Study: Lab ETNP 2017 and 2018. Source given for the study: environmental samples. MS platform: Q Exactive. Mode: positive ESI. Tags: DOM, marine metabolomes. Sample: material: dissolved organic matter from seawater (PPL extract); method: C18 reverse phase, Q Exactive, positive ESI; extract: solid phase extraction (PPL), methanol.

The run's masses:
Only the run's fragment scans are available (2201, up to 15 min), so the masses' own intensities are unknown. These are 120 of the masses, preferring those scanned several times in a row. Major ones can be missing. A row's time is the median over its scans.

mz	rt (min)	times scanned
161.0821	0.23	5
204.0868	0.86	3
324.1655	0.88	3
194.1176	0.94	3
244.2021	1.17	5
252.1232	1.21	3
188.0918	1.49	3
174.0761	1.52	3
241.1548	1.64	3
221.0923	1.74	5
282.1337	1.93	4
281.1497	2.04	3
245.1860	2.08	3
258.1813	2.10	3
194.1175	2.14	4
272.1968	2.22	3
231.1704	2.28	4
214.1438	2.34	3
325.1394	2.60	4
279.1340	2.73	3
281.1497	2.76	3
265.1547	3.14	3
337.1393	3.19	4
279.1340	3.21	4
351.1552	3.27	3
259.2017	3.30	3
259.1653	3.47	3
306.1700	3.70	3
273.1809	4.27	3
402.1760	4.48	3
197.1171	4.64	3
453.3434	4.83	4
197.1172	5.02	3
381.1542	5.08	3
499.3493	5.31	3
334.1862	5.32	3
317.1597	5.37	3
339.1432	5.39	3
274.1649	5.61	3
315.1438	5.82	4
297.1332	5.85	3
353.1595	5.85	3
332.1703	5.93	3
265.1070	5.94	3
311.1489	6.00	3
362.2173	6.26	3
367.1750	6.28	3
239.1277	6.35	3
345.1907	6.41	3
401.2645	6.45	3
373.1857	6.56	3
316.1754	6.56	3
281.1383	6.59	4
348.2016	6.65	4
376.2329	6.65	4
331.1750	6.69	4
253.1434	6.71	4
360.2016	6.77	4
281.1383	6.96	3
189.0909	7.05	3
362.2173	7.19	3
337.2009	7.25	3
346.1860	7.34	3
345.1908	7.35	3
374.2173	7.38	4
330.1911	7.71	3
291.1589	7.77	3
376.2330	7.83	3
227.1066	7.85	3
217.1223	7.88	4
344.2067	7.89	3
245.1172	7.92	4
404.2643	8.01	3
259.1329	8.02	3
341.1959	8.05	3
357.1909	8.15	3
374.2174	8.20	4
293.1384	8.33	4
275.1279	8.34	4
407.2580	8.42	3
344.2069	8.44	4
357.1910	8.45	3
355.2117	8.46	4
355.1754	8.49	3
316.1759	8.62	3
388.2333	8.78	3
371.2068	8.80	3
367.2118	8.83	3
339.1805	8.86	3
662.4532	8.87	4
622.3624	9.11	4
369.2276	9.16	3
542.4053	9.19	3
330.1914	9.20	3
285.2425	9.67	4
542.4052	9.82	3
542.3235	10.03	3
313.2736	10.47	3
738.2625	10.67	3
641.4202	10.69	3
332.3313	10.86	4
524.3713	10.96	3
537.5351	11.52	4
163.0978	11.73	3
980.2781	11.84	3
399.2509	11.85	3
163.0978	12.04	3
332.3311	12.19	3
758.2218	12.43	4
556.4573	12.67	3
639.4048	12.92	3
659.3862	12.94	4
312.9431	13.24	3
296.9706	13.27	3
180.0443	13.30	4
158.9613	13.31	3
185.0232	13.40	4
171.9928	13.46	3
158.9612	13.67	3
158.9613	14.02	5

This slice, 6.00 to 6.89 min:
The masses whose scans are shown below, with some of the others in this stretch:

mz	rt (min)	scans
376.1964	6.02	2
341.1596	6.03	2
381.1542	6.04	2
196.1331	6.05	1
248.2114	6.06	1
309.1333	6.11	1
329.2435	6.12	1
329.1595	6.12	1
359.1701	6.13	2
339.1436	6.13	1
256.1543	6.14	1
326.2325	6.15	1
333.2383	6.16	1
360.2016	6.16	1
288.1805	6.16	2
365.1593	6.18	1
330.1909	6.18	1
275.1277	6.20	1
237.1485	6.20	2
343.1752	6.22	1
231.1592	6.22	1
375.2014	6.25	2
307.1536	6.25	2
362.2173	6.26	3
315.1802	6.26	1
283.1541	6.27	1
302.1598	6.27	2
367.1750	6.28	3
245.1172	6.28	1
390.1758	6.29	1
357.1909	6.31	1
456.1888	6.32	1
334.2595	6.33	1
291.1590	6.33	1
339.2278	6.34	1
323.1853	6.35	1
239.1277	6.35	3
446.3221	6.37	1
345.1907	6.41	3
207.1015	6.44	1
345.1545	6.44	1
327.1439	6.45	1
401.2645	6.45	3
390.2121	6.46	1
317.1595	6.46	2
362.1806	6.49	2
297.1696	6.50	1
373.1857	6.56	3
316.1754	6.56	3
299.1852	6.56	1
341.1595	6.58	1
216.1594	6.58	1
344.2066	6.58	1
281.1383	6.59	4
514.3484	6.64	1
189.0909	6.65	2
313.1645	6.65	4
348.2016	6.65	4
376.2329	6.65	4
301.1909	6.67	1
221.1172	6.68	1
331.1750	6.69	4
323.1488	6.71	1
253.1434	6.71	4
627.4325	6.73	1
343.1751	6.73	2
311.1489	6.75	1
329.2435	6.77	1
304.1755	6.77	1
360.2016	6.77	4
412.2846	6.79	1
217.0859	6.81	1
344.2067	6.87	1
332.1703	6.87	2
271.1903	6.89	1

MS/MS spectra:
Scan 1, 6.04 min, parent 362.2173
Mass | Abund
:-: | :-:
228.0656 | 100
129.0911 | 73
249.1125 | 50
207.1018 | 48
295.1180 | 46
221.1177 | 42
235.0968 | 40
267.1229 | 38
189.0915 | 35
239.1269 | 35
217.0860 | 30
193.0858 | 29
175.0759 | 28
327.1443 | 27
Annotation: Tentative composition C17H32NO7+. The call may need more than this one scan.

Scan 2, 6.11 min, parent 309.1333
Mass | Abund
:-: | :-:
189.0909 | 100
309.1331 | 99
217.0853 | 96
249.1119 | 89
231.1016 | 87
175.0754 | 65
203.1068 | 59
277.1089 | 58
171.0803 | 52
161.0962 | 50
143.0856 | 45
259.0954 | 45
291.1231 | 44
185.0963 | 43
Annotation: Ion C16H21O6+, likely [M+H]+ of C16H20O6; structure open.
Fragment ions: 309.1331 = C16H21O6+ precursor | 291.1231 = C16H19O5+ (H2O lost) | 249.1119 = C14H17O4+ (C2H4O2 lost) | 231.1016 = C14H15O3+ (C2H6O3 lost) | 217.0853 = C13H13O3+ (C3H8O3 lost) | 203.1068 = C13H15O2+ (C3H6O4 lost) | 189.0909 = C12H13O2+ (C4H8O4 lost) | 185.0963 = C13H13O+ (C3H8O5 lost) | 175.0754 = C11H11O2+ (C5H10O4 lost) | 171.0803 = C12H11O+ (C4H10O5 lost) | 161.0962 = C11H13O+ (C5H8O5 lost) | 143.0856 = C11H11+ (C5H10O6 lost)

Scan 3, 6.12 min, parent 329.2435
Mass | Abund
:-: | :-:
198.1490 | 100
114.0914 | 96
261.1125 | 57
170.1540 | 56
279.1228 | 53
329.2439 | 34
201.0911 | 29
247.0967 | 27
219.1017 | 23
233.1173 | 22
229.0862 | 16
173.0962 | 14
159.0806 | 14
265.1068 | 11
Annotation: Ion C17H33N2O4+, likely [M+H]+ of C17H32N2O4; structure open. Likely class: Fatty Acyls. A better scan would help confirm this.
Ranked candidates for C17H32N2O4 [M+H]+: CCCCCNC(=O)CCCCC(=O)NCCCCCC(=O)O (in silico), p=19% | not listed, p=81%
Fragment ions: 329.2439 = C17H33N2O4+ precursor | 198.1490 = C11H20NO2+ (C6H13NO2 lost) | 173.0962 = C12H13O+ | 170.1540 = C10H20NO+ (C7H13NO3 lost) | 159.0806 = C11H11O+ | 114.0914 = C6H12NO+

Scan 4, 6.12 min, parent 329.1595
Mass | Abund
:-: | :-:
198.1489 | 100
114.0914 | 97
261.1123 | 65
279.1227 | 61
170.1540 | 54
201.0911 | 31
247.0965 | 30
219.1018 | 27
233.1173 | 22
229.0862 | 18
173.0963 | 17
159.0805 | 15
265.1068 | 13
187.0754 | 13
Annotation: Ion C16H25O7+, likely [M+H]+ of C16H24O7; structure open.
Fragment ions: 279.1227 = C15H19O5+ | 265.1068 = C14H17O5+ | 261.1123 = C15H17O4+ | 247.0965 = C14H15O4+ | 233.1173 = C14H17O3+ | 229.0862 = C14H13O3+ | 219.1018 = C13H15O3+ | 201.0911 = C13H13O2+ | 173.0963 = C12H13O+ | 159.0805 = C11H11O+

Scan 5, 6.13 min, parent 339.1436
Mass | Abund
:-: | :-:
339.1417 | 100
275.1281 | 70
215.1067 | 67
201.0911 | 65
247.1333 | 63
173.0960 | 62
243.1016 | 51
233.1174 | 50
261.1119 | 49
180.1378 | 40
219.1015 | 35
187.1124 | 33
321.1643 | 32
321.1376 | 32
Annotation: Mass differences fit CH2O2 + H2O to 275.1281. Formula candidates: C17H23O7+, score 0.74. Top candidate: [M+H]+ of C17H22O7. Under C17H23O7+: peaks explained: 275.1281 C16H19O4+, 261.1119 C15H17O4+, 247.1333 C15H19O3+, 243.1016 C15H15O3+, 233.1174 C14H17O3+, 219.1015 C13H15O3+, 215.1067 C14H15O2+, 201.0911 C13H13O2+, 187.1124 C13H15O+, 173.0960 C12H13O+. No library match. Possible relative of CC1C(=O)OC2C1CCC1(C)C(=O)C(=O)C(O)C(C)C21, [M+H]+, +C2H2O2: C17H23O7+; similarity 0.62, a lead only.

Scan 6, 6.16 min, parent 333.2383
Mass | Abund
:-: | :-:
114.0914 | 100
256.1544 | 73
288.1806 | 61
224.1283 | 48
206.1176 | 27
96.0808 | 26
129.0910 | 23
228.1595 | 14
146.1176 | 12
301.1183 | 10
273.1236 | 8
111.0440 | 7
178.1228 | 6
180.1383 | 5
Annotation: Ion C16H33N2O5+, likely [M+NH4]+ of C16H29NO5; structure open.
Fragment ions: 288.1806 = C14H26NO5+ (C2H7N lost) | 256.1544 = C13H22NO4+ | 228.1595 = C12H22NO3+ (C4H11NO2 lost) | 180.1383 = C11H18NO+ | 178.1228 = C11H16NO+ | 146.1176 = C7H16NO2+ (C9H17NO3 lost) | 129.0910 = C7H13O2+ | 114.0914 = C6H12NO+ | 111.0440 = C6H7O2+ | 96.0808 = C6H10N+

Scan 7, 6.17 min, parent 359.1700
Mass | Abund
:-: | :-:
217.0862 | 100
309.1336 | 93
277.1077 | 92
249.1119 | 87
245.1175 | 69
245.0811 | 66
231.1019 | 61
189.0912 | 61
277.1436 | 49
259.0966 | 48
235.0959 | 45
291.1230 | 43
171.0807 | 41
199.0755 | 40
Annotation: Ion C17H27O8+, likely [M+H]+ of C17H26O8; structure open.
Fragment ions: 309.1336 = C16H21O6+ | 291.1230 = C16H19O5+ | 277.1436 = C16H21O4+ | 277.1077 = C15H17O5+ | 259.0966 = C15H15O4+ | 249.1119 = C14H17O4+ | 245.1175 = C15H17O3+ | 245.0811 = C14H13O4+ | 231.1019 = C14H15O3+ | 189.0912 = C12H13O2+ | 171.0807 = C12H11O+

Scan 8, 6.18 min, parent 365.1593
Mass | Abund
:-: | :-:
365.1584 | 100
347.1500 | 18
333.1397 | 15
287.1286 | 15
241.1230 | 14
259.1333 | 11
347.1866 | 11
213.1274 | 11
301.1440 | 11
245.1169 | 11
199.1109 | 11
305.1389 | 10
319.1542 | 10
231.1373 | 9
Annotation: Ion C19H25O7+, likely [M+H]+ of C19H24O7; structure open.
Fragment ions: 365.1584 = C19H25O7+ precursor | 347.1500 = C19H23O6+ (H2O lost) | 319.1542 = C18H23O5+ (CH2O2 lost) | 305.1389 = C17H21O5+ (C2H4O2 lost) | 301.1440 = C18H21O4+ (CH2O2 + H2O lost) | 287.1286 = C17H19O4+ (C2H6O3 lost) | 259.1333 = C16H19O3+ (C3H6O4 lost) | 245.1169 = C15H17O3+ (C4H8O4 lost) | 241.1230 = C16H17O2+ (C3H8O5 lost) | 231.1373 = C15H19O2+ (C4H6O5 lost) | 213.1274 = C15H17O+ (C4H8O6 lost) | 199.1109 = C14H15O+ (C5H10O6 lost)

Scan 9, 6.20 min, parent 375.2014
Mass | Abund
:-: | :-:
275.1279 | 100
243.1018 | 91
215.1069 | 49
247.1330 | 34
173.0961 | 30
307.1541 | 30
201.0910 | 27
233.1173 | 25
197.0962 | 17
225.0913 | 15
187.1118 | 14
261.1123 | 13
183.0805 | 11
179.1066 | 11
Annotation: Ion C18H31O8+, likely [M+H]+ of C18H30O8; structure open.
Fragment ions: 307.1541 = C17H23O5+ | 275.1279 = C16H19O4+ | 261.1123 = C15H17O4+ | 247.1330 = C15H19O3+ | 243.1018 = C15H15O3+ | 201.0910 = C13H13O2+ | 197.0962 = C14H13O+ | 187.1118 = C13H15O+ | 183.0805 = C13H11O+ | 179.1066 = C11H15O2+ (C7H16O6 lost) | 173.0961 = C12H13O+

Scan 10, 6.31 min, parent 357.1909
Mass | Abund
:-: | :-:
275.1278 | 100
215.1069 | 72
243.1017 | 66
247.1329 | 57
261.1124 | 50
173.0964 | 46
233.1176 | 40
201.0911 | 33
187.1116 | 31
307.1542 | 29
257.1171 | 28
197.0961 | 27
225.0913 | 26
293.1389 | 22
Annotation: Elutes with scan 9, and the two masses fit one molecule, C18H30O8, as [M+H]+ there and [M+H-H2O]+ here. So this ion is probably C18H29O7+.
Fragment ions: 307.1542 = C17H23O5+ | 293.1389 = C16H21O5+ | 275.1278 = C16H19O4+ | 261.1124 = C15H17O4+ | 257.1171 = C16H17O3+ | 247.1329 = C15H19O3+ | 243.1017 = C15H15O3+ | 225.0913 = C15H13O2+ | 187.1116 = C13H15O+ | 173.0964 = C12H13O+

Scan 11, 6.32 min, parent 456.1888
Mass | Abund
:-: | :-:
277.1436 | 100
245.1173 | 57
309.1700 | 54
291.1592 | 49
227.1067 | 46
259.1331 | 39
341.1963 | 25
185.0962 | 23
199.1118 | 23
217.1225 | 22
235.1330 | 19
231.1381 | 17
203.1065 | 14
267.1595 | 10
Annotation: Formula candidates: C20H31N3O7P+, score 0.15. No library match.

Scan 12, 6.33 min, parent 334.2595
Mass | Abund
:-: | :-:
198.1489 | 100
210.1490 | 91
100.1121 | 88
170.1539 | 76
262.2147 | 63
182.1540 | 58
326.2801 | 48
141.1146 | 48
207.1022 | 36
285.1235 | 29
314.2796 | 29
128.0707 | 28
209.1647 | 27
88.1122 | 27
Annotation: Fragments with one fitting formula: 170.1539 C10H20NO+, 128.0707 C6H10NO2+, 100.1121 C6H14N+, 88.1122 C5H14N+. Formula candidates: C17H36NO5+, score 0.18. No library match.

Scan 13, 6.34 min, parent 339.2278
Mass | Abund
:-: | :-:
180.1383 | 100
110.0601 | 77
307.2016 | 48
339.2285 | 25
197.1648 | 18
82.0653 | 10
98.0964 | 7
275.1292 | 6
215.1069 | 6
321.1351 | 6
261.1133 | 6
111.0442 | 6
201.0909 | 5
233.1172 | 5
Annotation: Ion C18H31N2O4+, likely [M+H]+ of C18H30N2O4; structure open.
Fragment ions: 339.2285 = C18H31N2O4+ precursor | 307.2016 = C17H27N2O3+ (CH4O lost) | 197.1648 = C11H21N2O+ (C7H10O3 lost) | 180.1383 = C11H18NO+ (C7H13NO3 lost) | 111.0442 = C6H7O2+ | 110.0601 = C6H8NO+ | 98.0964 = C6H12N+ | 82.0653 = C5H8N+

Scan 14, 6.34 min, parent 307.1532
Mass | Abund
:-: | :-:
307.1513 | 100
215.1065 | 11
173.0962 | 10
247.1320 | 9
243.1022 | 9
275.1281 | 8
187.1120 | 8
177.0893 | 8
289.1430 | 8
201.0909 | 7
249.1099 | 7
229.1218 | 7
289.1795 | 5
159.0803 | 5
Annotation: Mass differences fit H2O to 289.1430, CH4O to 275.1281, C2H4O2 to 247.1320. No confident formula. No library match.

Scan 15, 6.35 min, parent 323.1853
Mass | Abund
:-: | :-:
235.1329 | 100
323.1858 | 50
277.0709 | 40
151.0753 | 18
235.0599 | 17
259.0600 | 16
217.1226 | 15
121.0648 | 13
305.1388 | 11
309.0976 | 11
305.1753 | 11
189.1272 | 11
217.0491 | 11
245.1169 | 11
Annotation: Tentative composition C18H27O5+.
Fragment ions: 323.1858 = C18H27O5+ precursor | 305.1753 = C18H25O4+ (H2O lost) | 245.1169 = C15H17O3+ | 235.1329 = C14H19O3+ (C4H8O2 lost) | 217.1226 = C14H17O2+ (C4H10O3 lost) | 189.1272 = C13H17O+ (C5H10O4 lost) | 151.0753 = C9H11O2+ (C9H16O3 lost) | 121.0648 = C8H9O+

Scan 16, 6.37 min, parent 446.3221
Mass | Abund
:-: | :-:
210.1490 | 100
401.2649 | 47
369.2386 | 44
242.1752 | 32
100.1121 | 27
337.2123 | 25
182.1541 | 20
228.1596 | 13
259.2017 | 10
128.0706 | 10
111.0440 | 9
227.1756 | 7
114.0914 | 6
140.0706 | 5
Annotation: Tentative composition C22H44N3O6+. Another ion of the same compound would help confirm this.
Fragment ions: 401.2649 = C20H37N2O6+ (C2H7N lost) | 369.2386 = C19H33N2O5+ | 259.2017 = C13H27N2O3+ (C9H17NO3 lost) | 242.1752 = C13H24NO3+ | 228.1596 = C12H22NO3+ | 227.1756 = C12H23N2O2+ | 210.1490 = C12H20NO2+ | 182.1541 = C11H20NO+ | 140.0706 = C7H10NO2+ | 128.0706 = C6H10NO2+ | 114.0914 = C6H12NO+ | 111.0440 = C6H7O2+ | 100.1121 = C6H14N+

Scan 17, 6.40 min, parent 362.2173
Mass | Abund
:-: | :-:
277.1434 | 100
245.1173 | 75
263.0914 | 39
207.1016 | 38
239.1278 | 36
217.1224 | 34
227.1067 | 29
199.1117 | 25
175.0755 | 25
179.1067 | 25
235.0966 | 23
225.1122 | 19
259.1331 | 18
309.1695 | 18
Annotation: [M+NH4]+ of C17H28O7; a weak lead is Xylaric acid C, COCC1(O)CCC(C(C)C)C(C=C(CO)C(=O)O)C1C(=O)OC or something close to it.
Ranked candidates for C17H28O7 [M+NH4]+: Xylaric acid C, COCC1(O)CCC(C(C)C)C(C=C(CO)C(=O)O)C1C(=O)OC, p=10% | not listed, p=90%
Fragment ions: 309.1695 = C17H25O5+ (2 H2O + NH3 lost) | 277.1434 = C16H21O4+ | 259.1331 = C16H19O3+ | 245.1173 = C15H17O3+ | 217.1224 = C14H17O2+ | 199.1117 = C14H15O+ | 179.1067 = C11H15O2+ | 175.0755 = C11H11O2+

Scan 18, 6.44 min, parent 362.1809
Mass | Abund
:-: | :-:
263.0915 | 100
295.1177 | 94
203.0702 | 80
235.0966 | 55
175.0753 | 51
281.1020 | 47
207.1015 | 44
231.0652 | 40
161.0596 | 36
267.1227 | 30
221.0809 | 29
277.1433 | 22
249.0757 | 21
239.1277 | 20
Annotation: [M+NH4]+ of C16H24O8; a weak lead is COC(=O)CC1C2C(OC)OCC2(C)C(C)(C(=O)OC)C1C(=O)O or something close to it. Likely class: Carboxylic acids and derivatives.
Ranked candidates for C16H24O8 [M+NH4]+: COC(=O)CC1C2C(OC)OCC2(C)C(C)(C(=O)OC)C1C(=O)O, p=10% | not listed, p=90%
Fragment ions: 295.1177 = C15H19O6+ | 281.1020 = C14H17O6+ | 267.1227 = C14H19O5+ | 263.0915 = C14H15O5+ | 249.0757 = C13H13O5+ | 239.1277 = C13H19O4+ (C3H9NO4 lost) | 235.0966 = C13H15O4+ | 231.0652 = C13H11O4+ | 175.0753 = C11H11O2+ | 161.0596 = C10H9O2+

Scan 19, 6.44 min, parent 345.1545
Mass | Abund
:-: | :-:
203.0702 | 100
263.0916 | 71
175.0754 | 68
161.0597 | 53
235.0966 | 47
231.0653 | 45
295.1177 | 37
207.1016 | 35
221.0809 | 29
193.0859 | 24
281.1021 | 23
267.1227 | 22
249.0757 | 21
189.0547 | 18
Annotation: Comes out with scan 18, and together they fit one molecule, C16H24O8, as [M+NH4]+ there and [M+H]+ here. The ion is then C16H25O8+.
Fragment ions: 295.1177 = C15H19O6+ | 281.1021 = C14H17O6+ | 267.1227 = C14H19O5+ (C2H6O3 lost) | 263.0916 = C14H15O5+ | 249.0757 = C13H13O5+ | 235.0966 = C13H15O4+ | 231.0653 = C13H11O4+ | 207.1016 = C12H15O3+ (C4H10O5 lost) | 193.0859 = C11H13O3+ (C5H12O5 lost) | 189.0547 = C11H9O3+ | 175.0754 = C11H11O2+ | 161.0597 = C10H9O2+

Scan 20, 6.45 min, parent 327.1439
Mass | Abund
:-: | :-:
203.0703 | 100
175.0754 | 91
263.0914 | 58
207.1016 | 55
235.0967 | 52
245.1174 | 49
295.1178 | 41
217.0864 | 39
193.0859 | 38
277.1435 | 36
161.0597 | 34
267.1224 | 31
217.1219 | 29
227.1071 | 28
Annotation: Appears at about the same time as scan 18, and the two masses fit one molecule, C16H24O8, as [M+NH4]+ there and [M+H-H2O]+ here. So this ion is probably C16H23O7+.
Fragment ions: 295.1178 = C15H19O6+ (CH4O lost) | 267.1224 = C14H19O5+ (C2H4O2 lost) | 263.0914 = C14H15O5+ | 245.1174 = C15H17O3+ | 235.0967 = C13H15O4+ (C3H8O3 lost) | 227.1071 = C15H15O2+ | 217.1219 = C14H17O2+ (C2H6O5 lost) | 217.0864 = C13H13O3+ | 207.1016 = C12H15O3+ (C4H8O4 lost) | 193.0859 = C11H13O3+ (C5H10O4 lost) | 175.0754 = C11H11O2+ (C5H12O5 lost) | 161.0597 = C10H9O2+ (C6H14O5 lost)

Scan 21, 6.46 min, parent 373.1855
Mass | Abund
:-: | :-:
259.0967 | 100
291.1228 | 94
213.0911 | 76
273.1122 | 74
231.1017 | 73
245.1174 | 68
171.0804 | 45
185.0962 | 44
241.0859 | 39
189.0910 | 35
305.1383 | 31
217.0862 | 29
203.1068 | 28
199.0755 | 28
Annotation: Ion C18H29O8+, likely [M+H]+ of C18H28O8; structure open.
Fragment ions: 305.1383 = C17H21O5+ | 291.1228 = C16H19O5+ | 273.1122 = C16H17O4+ | 259.0967 = C15H15O4+ | 245.1174 = C15H17O3+ | 241.0859 = C15H13O3+ | 203.1068 = C13H15O2+ | 199.0755 = C13H11O2+ | 189.0910 = C12H13O2+ | 185.0962 = C13H13O+ | 171.0804 = C12H11O+

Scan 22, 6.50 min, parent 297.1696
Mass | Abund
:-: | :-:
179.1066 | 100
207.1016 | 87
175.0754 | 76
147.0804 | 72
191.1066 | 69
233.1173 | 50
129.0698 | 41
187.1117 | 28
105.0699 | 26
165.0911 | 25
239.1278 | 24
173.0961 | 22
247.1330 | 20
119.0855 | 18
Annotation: Tentative composition C16H25O5+.
Fragment ions: 247.1330 = C15H19O3+ | 239.1278 = C13H19O4+ (C3H6O lost) | 233.1173 = C14H17O3+ | 207.1016 = C12H15O3+ (C4H10O2 lost) | 191.1066 = C12H15O2+ (C4H10O3 lost) | 187.1117 = C13H15O+ | 179.1066 = C11H15O2+ (C5H10O3 lost) | 165.0911 = C10H13O2+ (C6H12O3 lost) | 147.0804 = C10H11O+ (C6H14O4 lost) | 129.0698 = C10H9+ | 119.0855 = C9H11+ (C7H14O5 lost) | 105.0699 = C8H9+ (C8H16O5 lost)

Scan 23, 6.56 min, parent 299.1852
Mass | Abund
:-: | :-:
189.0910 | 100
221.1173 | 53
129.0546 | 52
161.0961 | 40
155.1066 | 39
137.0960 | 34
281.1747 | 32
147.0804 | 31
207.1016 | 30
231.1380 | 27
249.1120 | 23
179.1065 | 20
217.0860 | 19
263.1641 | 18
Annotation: Tentative composition C16H27O5+.
Fragment ions: 281.1747 = C16H25O4+ (H2O lost) | 263.1641 = C16H23O3+ (2 H2O lost) | 231.1380 = C15H19O2+ | 221.1173 = C13H17O3+ | 179.1065 = C11H15O2+ (C5H12O3 lost) | 161.0961 = C11H13O+ | 155.1066 = C9H15O2+ (C7H12O3 lost) | 147.0804 = C10H11O+ | 137.0960 = C9H13O+ (C7H14O4 lost) | 129.0546 = C6H9O3+ (C10H18O2 lost)

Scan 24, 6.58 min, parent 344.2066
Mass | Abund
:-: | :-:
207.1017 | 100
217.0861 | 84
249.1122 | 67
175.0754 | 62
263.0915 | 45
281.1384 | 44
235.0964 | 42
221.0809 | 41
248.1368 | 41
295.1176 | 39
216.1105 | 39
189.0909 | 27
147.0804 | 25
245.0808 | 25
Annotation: Tentative composition C17H30NO6+. Another ion of the same compound would help confirm this. Some main peaks are unassigned, so the spectrum may be mixed.

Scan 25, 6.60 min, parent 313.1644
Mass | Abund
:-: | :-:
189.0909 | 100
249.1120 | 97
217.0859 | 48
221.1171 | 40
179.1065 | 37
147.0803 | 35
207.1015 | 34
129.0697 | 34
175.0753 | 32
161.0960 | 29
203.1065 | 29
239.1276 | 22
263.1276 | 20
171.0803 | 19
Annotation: Ion C16H25O6+, likely [M+H]+ of C16H24O6; structure open.
Fragment ions: 263.1276 = C15H19O4+ | 249.1120 = C14H17O4+ | 239.1276 = C13H19O4+ (C3H6O2 lost) | 221.1171 = C13H17O3+ (C3H8O3 lost) | 217.0859 = C13H13O3+ | 207.1015 = C12H15O3+ (C4H10O3 lost) | 203.1065 = C13H15O2+ | 179.1065 = C11H15O2+ (C5H10O4 lost) | 171.0803 = C12H11O+ | 161.0960 = C11H13O+ (C5H12O5 lost) | 147.0803 = C10H11O+ (C6H14O5 lost) | 129.0697 = C10H9+

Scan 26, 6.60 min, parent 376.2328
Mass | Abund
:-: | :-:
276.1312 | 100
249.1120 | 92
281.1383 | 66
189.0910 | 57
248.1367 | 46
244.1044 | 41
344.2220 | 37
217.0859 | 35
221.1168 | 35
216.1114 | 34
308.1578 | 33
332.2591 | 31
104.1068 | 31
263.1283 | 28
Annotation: Composition C18H34NO7+; not identified further. A better scan would help confirm this.

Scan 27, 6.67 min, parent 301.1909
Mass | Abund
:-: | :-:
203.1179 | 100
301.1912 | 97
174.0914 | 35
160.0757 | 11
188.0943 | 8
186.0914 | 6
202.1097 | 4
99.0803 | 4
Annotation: Composition C18H25N2O2+; not identified further.
Fragment ions: 301.1912 = C18H25N2O2+ precursor | 203.1179 = C12H15N2O+ (C6H10O lost) | 186.0914 = C12H12NO+ (C6H13NO lost) | 174.0914 = C11H12NO+ (C7H13NO lost) | 160.0757 = C10H10NO+ (C8H15NO lost)

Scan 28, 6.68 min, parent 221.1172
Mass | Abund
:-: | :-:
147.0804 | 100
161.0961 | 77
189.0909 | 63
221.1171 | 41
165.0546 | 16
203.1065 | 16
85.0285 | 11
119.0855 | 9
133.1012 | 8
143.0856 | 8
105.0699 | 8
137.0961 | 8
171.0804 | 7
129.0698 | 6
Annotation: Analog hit: Methyl jasmonate | CCC=CCC1C(=O)CCC1CC(=O)OC | [M+H-H2O]+ | delta +13.9793 | +O -H2. Ion formula C13H17O3+. Probably CH2 oxidized to a carbonyl; the site is not known. The formula is firmer than the structure.
Fragment ions: 221.1171 = C13H17O3+ precursor | 203.1065 = C13H15O2+ (H2O lost) | 189.0909 = C12H13O2+ (CH4O lost) | 171.0804 = C12H11O+ | 165.0546 = C9H9O3+ (C4H8 lost) | 161.0961 = C11H13O+ (C2H4O2 lost) | 147.0804 = C10H11O+ (C3H6O2 lost) | 133.1012 = C10H13+ (C3H4O3 lost) | 129.0698 = C10H9+ (C3H8O3 lost) | 119.0855 = C9H11+ (C4H6O3 lost) | 105.0699 = C8H9+ (C5H8O3 lost)

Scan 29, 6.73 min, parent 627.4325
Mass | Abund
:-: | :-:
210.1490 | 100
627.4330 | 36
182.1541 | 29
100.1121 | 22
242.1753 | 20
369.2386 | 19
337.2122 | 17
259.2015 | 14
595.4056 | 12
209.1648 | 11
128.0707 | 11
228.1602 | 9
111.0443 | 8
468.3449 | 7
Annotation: Ion C32H59N4O8+, likely [M+H]+ of C32H58N4O8; structure open. Likely class: Fatty Acyls.
Fragment ions: 627.4330 = C32H59N4O8+ precursor | 595.4056 = C31H55N4O7+ (CH4O lost) | 369.2386 = C19H33N2O5+ | 337.2122 = C18H29N2O4+ | 259.2015 = C13H27N2O3+ | 242.1753 = C13H24NO3+ | 228.1602 = C12H22NO3+ | 210.1490 = C12H20NO2+ | 209.1648 = C12H21N2O+ | 182.1541 = C11H20NO+ | 128.0707 = C6H10NO2+ | 111.0443 = C6H7O2+ | 100.1121 = C6H14N+

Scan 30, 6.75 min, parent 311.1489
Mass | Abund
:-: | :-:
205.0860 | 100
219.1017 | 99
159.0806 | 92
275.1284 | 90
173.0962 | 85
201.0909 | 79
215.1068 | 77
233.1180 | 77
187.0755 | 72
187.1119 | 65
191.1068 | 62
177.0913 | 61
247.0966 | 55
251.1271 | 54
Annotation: Composition C16H23O6+; not identified further.
Fragment ions: 275.1284 = C16H19O4+ (2 H2O lost) | 251.1271 = C14H19O4+ (C2H4O2 lost) | 247.0966 = C14H15O4+ | 233.1180 = C14H17O3+ (C2H6O3 lost) | 219.1017 = C13H15O3+ (C3H8O3 lost) | 215.1068 = C14H15O2+ | 205.0860 = C12H13O3+ (C4H10O3 lost) | 201.0909 = C13H13O2+ | 191.1068 = C12H15O2+ (C4H8O4 lost) | 187.1119 = C13H15O+ (C3H8O5 lost) | 177.0913 = C11H13O2+ (C5H10O4 lost) | 173.0962 = C12H13O+ (C4H10O5 lost) | 159.0806 = C11H11O+ (C5H12O5 lost)

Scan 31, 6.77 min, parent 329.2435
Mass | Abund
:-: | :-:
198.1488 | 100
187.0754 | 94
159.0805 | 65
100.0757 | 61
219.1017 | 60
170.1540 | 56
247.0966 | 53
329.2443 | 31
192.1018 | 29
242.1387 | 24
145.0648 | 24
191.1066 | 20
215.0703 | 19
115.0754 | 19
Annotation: Ion C17H33N2O4+, likely [M+H]+ of C17H32N2O4; structure open. A better scan would help confirm this.
Fragment ions: 329.2443 = C17H33N2O4+ precursor | 242.1387 = C12H20NO4+ (C5H13N lost) | 198.1488 = C11H20NO2+ (C6H13NO2 lost) | 170.1540 = C10H20NO+ (C7H13NO3 lost) | 159.0805 = C11H11O+ | 145.0648 = C10H9O+ | 115.0754 = C6H11O2+ | 100.0757 = C5H10NO+

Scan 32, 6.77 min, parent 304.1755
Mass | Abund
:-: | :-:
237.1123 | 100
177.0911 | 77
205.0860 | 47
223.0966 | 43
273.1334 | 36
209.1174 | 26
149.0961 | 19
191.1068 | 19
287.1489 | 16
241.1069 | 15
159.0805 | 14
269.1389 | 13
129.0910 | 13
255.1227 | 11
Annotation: Ion C14H26NO6+, likely [M+NH4]+ of C14H22O6; structure open.
Fragment ions: 287.1489 = C14H23O6+ (NH3 lost) | 273.1334 = C13H21O6+ (CH5N lost) | 269.1389 = C14H21O5+ (H2O + NH3 lost) | 255.1227 = C13H19O5+ | 241.1069 = C12H17O5+ | 237.1123 = C13H17O4+ | 223.0966 = C12H15O4+ | 209.1174 = C12H17O3+ | 205.0860 = C12H13O3+ | 191.1068 = C12H15O2+ | 177.0911 = C11H13O2+ | 159.0805 = C11H11O+ | 149.0961 = C10H13O+ | 129.0910 = C7H13O2+ (C7H13NO4 lost)

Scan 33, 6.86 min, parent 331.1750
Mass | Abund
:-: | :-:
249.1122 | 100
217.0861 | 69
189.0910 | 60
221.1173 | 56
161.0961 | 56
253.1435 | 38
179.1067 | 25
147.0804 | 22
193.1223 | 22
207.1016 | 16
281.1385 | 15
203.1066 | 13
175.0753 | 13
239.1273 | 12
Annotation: Ion C16H27O7+, likely [M+H]+ of C16H26O7; structure open.
Fragment ions: 281.1385 = C15H21O5+ | 253.1435 = C14H21O4+ (C2H6O3 lost) | 249.1122 = C14H17O4+ | 239.1273 = C13H19O4+ (C3H8O3 lost) | 221.1173 = C13H17O3+ | 217.0861 = C13H13O3+ | 203.1066 = C13H15O2+ | 193.1223 = C12H17O2+ (C4H10O5 lost) | 179.1067 = C11H15O2+ (C5H12O5 lost) | 175.0753 = C11H11O2+ | 161.0961 = C11H13O+ | 147.0804 = C10H11O+

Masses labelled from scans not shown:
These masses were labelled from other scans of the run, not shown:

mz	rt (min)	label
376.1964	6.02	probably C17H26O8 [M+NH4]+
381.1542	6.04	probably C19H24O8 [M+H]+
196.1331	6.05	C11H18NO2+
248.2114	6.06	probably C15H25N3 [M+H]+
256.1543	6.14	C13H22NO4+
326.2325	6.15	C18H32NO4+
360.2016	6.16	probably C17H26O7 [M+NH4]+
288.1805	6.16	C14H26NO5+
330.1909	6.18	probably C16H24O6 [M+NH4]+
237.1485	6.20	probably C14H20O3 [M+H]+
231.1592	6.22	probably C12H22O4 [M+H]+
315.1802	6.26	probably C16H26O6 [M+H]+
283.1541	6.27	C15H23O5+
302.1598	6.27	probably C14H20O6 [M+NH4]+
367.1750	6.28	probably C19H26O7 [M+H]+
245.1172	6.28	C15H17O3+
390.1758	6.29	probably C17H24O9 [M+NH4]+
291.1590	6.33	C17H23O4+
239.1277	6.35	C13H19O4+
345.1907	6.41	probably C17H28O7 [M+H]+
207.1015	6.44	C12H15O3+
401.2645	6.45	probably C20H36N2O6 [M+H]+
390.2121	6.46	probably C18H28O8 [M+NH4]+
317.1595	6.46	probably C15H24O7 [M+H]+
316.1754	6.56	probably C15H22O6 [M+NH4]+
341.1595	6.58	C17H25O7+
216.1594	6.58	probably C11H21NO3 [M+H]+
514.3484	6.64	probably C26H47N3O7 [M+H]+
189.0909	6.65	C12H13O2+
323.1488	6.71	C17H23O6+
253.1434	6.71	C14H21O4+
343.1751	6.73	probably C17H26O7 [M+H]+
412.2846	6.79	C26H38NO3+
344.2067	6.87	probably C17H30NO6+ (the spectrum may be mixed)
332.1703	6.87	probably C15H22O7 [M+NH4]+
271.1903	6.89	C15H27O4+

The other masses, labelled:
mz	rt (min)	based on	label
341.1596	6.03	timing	probably [M+H-H2O]+ of the molecule that gives 376.1964 (C17H26O8)
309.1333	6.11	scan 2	probably C16H20O6 [M+H]+
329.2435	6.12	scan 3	probably C17H32N2O4 [M+H]+
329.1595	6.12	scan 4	probably C16H24O7 [M+H]+
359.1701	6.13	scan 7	probably C17H26O8 [M+H]+
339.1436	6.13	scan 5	unknown
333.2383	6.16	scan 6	probably C16H29NO5 [M+NH4]+
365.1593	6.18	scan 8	probably C19H24O7 [M+H]+
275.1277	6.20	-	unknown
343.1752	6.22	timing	probably [M+H]+ of the molecule that gives 360.2016 (C17H26O7)
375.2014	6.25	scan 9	probably C18H30O8 [M+H]+
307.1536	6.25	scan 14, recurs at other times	unknown (perhaps background, or a peak's tail)
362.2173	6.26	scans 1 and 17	tentatively Xylaric acid C or an isomer, C17H28O7 [M+NH4]+
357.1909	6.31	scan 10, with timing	probably [M+H-H2O]+ of the molecule that gives 375.2014 (C18H30O8)
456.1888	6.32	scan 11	unknown
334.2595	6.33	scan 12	unknown
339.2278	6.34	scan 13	probably C18H30N2O4 [M+H]+
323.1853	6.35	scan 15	tentatively C18H27O5+
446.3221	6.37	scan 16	tentatively C22H44N3O6+
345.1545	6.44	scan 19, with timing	probably [M+H]+ of the molecule that gives 362.1806 (C16H24O8)
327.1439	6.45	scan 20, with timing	probably [M+H-H2O]+ of the molecule that gives 362.1806 (C16H24O8)
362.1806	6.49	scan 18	tentatively COC(=O)CC1C2C(OC)OCC2(C)C(C)(C(=O)OC)C1C(=O)O or an isomer, C16H24O8 [M+NH4]+
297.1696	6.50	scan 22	tentatively C16H25O5+
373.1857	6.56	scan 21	probably C18H28O8 [M+H]+
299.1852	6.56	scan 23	tentatively C16H27O5+
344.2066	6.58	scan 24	tentatively C17H30NO6+ (the spectrum may be mixed)
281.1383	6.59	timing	probably [M+H-H2O]+ of the molecule that gives 316.1754 (C15H22O6)
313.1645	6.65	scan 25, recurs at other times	probably C16H24O6 [M+H]+ (perhaps background, or a peak's tail)
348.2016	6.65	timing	probably [M+NH4]+ of the molecule that gives 331.1750 (C16H26O7)
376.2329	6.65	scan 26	probably C18H34NO7+
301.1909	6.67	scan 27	C18H25N2O2+
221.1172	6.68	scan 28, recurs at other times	C13H17O3+ (perhaps background, or a peak's tail)
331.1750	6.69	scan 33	probably C16H26O7 [M+H]+
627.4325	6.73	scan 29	probably C32H58N4O8 [M+H]+
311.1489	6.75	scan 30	C16H23O6+
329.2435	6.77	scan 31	probably C17H32N2O4 [M+H]+
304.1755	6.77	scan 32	probably C14H22O6 [M+NH4]+
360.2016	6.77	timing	probably [M+NH4]+ of the molecule that gives 343.1751 (C17H26O7)
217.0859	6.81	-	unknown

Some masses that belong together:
- At 6.02 min, 2 masses probably come from one molecule, C17H26O8: 376.1964 [M+NH4]+ and 341.1596 [M+H-H2O]+.
- At 6.16 min, 2 masses probably come from one molecule, C17H26O7: 360.2016 [M+NH4]+ and 343.1752 [M+H]+.
- At 6.25 min, 2 masses probably come from one molecule, C18H30O8: 375.2014 [M+H]+ and 357.1909 [M+H-H2O]+.
- At 6.49 min, 3 masses probably come from one molecule, tentatively COC(=O)CC1C2C(OC)OCC2(C)C(C)(C(=O)OC)C1C(=O)O or an isomer (C16H24O8): 362.1806 [M+NH4]+, 345.1545 [M+H]+ and 327.1439 [M+H-H2O]+.
- At 6.56 min, 2 masses probably come from one molecule, C15H22O6: 316.1754 [M+NH4]+ and 281.1383 [M+H-H2O]+.
- At 6.69 min, 2 masses probably come from one molecule, C16H26O7: 331.1750 [M+H]+ and 348.2016 [M+NH4]+.
- At 6.73 min, 2 masses probably come from one molecule, C17H26O7: 343.1751 [M+H]+ and 360.2016 [M+NH4]+.